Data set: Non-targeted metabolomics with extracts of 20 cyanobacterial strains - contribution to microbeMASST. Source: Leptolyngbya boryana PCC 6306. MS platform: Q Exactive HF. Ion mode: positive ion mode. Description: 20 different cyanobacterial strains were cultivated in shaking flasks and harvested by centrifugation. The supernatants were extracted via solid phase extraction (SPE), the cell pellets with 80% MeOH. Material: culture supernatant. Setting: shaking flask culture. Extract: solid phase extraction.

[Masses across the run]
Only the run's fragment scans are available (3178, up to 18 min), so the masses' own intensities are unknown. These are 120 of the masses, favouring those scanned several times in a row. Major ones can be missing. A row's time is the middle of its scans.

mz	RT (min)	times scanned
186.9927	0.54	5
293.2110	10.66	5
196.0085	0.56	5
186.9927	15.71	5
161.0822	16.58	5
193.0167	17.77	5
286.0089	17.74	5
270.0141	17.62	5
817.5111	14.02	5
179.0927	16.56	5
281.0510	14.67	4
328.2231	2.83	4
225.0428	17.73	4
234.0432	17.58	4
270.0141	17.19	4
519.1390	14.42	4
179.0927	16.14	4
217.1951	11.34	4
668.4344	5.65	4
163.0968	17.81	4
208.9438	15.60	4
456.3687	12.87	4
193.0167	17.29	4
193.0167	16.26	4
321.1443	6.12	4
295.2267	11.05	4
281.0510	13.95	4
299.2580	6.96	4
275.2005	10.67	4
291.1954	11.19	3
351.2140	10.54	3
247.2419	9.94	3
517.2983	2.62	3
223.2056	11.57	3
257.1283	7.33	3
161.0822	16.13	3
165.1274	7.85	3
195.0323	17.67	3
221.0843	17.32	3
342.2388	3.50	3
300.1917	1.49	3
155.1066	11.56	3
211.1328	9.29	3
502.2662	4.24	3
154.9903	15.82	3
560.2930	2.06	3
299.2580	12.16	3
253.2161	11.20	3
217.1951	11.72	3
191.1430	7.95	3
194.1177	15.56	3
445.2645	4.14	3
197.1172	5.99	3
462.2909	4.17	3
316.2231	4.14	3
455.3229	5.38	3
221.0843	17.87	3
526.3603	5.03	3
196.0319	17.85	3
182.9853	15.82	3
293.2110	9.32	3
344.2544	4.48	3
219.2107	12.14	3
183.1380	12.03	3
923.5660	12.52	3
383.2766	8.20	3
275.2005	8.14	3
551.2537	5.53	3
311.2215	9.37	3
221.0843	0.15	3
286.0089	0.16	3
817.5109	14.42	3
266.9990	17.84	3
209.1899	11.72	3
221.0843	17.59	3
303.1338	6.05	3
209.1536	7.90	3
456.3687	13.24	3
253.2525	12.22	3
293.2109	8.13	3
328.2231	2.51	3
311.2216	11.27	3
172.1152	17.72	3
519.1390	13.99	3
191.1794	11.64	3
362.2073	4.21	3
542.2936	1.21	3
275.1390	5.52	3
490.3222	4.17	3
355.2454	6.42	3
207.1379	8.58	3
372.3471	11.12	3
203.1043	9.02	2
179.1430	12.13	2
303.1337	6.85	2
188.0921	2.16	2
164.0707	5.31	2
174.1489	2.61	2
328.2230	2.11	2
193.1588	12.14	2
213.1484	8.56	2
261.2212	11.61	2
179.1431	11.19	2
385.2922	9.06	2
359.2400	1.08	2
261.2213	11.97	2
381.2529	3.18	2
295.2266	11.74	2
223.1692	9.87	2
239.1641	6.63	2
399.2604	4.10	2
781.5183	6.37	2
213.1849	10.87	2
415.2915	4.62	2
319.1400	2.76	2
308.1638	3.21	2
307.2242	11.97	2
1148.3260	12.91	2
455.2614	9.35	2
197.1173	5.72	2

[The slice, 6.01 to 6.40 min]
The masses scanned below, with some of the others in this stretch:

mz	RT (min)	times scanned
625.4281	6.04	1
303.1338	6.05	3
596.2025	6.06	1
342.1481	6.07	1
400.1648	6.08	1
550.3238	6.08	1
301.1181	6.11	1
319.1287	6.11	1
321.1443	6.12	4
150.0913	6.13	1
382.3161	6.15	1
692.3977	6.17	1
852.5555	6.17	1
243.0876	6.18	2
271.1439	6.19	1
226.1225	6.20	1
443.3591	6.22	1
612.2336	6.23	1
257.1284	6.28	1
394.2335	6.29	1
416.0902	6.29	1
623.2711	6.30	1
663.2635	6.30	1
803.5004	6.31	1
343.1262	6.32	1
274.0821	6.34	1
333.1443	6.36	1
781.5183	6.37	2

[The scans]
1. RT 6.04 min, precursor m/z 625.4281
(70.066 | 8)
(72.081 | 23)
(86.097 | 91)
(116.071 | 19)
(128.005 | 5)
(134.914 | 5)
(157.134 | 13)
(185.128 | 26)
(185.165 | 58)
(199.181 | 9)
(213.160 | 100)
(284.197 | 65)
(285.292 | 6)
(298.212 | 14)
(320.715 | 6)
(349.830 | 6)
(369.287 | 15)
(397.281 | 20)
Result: By mass alone: 157.134 C8H17N2O+, 116.071 C5H10NO2+, 86.097 C5H12N+, 72.081 C4H10N+. Possible markers: 86.097 (leucine or isoleucine immonium). No confident formula. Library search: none.

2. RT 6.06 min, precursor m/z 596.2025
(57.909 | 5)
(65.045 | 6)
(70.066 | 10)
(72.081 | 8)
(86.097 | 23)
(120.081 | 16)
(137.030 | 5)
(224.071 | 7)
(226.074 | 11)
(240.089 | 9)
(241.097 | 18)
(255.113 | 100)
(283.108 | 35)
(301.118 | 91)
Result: By mass alone: 120.081 C8H10N+, 86.097 C5H12N+, 72.081 C4H10N+, 70.066 C4H8N+. Possible markers: 120.081 (phenylalanine immonium), 86.097 (leucine or isoleucine immonium). Candidate ion formulas, none certain: C28H33F3N3O6S+ 0.29. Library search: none.

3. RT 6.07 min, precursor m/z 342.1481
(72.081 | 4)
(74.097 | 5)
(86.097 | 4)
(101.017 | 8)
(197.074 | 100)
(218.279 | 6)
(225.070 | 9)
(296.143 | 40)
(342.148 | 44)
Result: Assigned ions: 296.143 C14H22N3O2S+, 225.070 C10H13N2O2S+, 197.074 C9H13N2OS+. Likely formula C15H23N3O4S ([M+H]+, ion C15H24N3O4S+). Estimated probability 0.91. Class: Carboxylic acids and derivatives.

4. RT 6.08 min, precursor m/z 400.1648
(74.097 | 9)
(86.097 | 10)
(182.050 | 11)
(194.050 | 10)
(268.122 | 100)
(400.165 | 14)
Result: Assigned product ions: 194.050 C7H8N5S+, 86.097 C5H12N+. Likely formula C16H25N5O5S ([M+H]+, ion C16H26N5O5S+). Estimated probability 0.96.
Chance of each structure for C16H25N5O5S [M+H]+: CSc1nc(NCCC(C)CO)c2ncn(C3OC(CO)C(O)C3O)c2n1 0.46; not listed 0.54

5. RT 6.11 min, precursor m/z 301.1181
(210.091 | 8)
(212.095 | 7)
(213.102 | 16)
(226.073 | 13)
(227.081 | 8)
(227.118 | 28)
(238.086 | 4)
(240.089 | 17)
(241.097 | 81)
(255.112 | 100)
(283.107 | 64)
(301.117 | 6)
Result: Mass differences fit H2O to 283.107, CH2O2 to 255.112, C2H4O2 to 241.097, C2H2O3 to 227.118. Likely formula C16H16N2O4 ([M+H]+, ion C16H17N2O4+).

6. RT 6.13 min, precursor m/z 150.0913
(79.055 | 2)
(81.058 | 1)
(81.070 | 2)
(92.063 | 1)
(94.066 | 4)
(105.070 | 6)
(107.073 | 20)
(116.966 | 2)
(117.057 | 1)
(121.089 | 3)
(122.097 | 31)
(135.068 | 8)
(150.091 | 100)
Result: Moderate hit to 4-(Dimethylamino)benzaldehyde, CN(C)c1ccc(C=O)cc1; C9H11NO as [M+H]+. The formula is firmer than the structure. Ambiguous: N-(2,4-Dimethylphenyl)formamide (Cc1ccc(NC=O)c(C)c1) fits too.

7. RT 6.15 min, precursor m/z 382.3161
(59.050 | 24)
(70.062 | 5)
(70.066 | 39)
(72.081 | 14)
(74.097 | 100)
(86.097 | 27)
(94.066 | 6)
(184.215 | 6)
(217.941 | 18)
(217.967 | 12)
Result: By mass alone: 86.097 C5H12N+, 74.097 C4H12N+, 72.081 C4H10N+, 70.066 C4H8N+, 59.050 C3H7O+. Possible markers: 86.097 (leucine or isoleucine immonium), 70.066 (proline immonium). No confident formula. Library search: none.

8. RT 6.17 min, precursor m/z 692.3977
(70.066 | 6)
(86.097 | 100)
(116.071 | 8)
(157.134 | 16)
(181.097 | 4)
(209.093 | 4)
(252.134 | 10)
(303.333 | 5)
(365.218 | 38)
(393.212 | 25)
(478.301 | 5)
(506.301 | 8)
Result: Tentative composition C33H54N7O9+. This spectrum alone may not be enough to confirm it. Estimated probability 0.51.

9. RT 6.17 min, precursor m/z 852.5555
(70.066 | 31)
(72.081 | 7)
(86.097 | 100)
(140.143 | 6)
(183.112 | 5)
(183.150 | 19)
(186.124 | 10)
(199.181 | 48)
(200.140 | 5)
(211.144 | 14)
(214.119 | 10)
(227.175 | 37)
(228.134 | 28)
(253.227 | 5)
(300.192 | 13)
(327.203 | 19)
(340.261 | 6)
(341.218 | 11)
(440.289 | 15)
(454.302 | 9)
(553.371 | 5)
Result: By mass alone: 86.097 C5H12N+, 72.081 C4H10N+, 70.066 C4H8N+. Possible markers: 86.097 (leucine or isoleucine immonium), 70.066 (proline immonium). No confident formula. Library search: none.

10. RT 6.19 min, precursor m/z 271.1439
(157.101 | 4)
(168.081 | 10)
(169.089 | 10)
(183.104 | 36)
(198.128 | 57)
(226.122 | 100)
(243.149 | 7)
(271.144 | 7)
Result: Peaks explained: 243.149 C15H19N2O+, 226.122 C15H16NO+, 198.128 C14H16N+, 168.081 C12H10N+. Likely formula C16H18N2O2 ([M+H]+, ion C16H19N2O2+). Estimated probability 0.90.
Chance of each structure for C16H18N2O2 [M+H]+: CC1=CC(C)(C)N2C(=O)C(NC=O)c3cc(C)cc1c32 0.07; CC(=CCc1ccc2c(c1)NC(=O)C2=C(C)C)C(N)=O 0.07; CC1=CC(C)(C)N2C(=O)C(NC=O)c3c(C)ccc1c32 0.07; not listed 0.79

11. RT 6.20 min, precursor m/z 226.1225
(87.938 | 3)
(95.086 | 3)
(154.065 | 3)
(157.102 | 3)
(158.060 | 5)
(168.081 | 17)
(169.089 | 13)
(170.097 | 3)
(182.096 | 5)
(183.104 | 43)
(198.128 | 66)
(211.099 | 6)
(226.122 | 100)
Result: Ion formula C15H16NO+; adduct and structure open. Estimated probability 1.00.

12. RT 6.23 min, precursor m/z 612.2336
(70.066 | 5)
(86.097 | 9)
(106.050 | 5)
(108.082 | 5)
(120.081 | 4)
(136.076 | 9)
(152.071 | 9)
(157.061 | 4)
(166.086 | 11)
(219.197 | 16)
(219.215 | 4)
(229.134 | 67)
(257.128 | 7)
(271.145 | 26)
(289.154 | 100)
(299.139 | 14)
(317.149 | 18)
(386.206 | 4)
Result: By mass alone: 152.071 C8H10NO2+, 136.076 C8H10NO+, 70.066 C4H8N+. No confident formula. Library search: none.

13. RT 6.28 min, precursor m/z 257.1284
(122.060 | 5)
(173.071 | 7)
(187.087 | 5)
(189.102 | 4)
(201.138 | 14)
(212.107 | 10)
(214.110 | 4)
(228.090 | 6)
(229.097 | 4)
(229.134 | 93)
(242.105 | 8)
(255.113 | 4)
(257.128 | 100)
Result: Ion formula C15H17N2O2+; adduct and structure open. Estimated probability 1.00.

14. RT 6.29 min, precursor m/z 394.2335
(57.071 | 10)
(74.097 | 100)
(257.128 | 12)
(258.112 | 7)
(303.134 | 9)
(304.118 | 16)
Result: By mass alone: 74.097 C4H12N+. Candidate ion formulas, none certain: C20H32N3O5+ 0.10. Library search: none.

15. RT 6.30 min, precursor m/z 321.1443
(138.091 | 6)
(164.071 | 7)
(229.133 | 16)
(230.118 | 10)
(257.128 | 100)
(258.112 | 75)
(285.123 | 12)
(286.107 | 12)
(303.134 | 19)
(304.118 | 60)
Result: Fragments: 285.123 C16H17N2O3+, 258.112 C15H16NO3+, 257.128 C15H17N2O2+, 229.133 C14H17N2O+. Ion formula C16H21N2O5+; adduct and structure open. Estimated probability 1.00.

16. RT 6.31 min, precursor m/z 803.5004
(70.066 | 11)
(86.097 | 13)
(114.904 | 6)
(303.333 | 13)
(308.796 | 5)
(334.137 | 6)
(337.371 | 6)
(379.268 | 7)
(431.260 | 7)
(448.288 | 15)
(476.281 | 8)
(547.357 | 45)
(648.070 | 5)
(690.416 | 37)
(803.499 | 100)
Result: By mass alone: 86.097 C5H12N+, 70.066 C4H8N+. Possible markers: 86.097 (leucine or isoleucine immonium), 70.066 (proline immonium). No confident formula. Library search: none.

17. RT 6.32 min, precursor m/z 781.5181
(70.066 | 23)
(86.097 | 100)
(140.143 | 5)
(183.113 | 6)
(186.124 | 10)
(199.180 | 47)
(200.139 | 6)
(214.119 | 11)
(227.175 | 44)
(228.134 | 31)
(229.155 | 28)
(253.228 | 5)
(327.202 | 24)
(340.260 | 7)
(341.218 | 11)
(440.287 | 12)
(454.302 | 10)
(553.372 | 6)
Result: By mass alone: 86.097 C5H12N+, 70.066 C4H8N+. Possible markers: 86.097 (leucine or isoleucine immonium), 70.066 (proline immonium). No confident formula. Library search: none.

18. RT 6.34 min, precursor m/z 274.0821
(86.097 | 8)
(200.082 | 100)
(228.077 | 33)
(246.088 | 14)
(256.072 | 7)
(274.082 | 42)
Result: Likely formula C13H11N3O4 ([M+H]+, ion C13H12N3O4+). Estimated probability 0.96.

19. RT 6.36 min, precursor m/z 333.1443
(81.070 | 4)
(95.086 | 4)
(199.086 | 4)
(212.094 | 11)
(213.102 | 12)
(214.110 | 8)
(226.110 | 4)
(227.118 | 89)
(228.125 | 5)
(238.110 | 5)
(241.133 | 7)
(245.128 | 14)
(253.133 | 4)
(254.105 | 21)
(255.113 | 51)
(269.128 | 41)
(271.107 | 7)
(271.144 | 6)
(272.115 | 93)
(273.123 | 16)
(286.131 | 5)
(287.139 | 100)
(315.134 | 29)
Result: Likely formula C17H20N2O5 ([M+H]+, ion C17H21N2O5+). Estimated probability 0.96.

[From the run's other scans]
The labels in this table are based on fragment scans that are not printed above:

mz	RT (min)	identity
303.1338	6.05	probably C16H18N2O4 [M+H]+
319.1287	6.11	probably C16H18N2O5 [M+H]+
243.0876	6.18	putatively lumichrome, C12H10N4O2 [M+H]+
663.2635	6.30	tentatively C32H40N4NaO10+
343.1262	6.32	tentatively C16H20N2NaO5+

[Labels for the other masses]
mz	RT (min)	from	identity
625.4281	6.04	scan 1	unknown
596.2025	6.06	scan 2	unknown
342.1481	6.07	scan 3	probably C15H23N3O4S [M+H]+
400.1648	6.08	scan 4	probably C16H25N5O5S [M+H]+
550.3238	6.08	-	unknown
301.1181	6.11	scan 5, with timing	probably [M+H-H2O]+ of the molecule that gives 319.1287 (C16H18N2O5)
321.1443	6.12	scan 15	C16H21N2O5+
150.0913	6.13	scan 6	tentatively 4-(Dimethylamino)benzaldehyde or an isomer, C9H11NO [M+H]+, usually a lab contaminant
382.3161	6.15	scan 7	unknown
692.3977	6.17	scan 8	tentatively C33H54N7O9+
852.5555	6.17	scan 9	unknown
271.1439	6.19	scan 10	probably C16H18N2O2 [M+H]+
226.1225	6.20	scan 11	C15H16NO+
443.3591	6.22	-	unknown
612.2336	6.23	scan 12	unknown
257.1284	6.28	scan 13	C15H17N2O2+
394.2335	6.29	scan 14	unknown
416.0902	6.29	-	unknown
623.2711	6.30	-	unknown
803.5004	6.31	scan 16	unknown
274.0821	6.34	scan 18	probably C13H11N3O4 [M+H]+
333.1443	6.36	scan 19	probably C17H20N2O5 [M+H]+
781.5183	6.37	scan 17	unknown

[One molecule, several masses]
- At 6.11 min, 2 masses probably come from one molecule, C16H18N2O5: 319.1287 [M+H]+ and 301.1181 [M+H-H2O]+.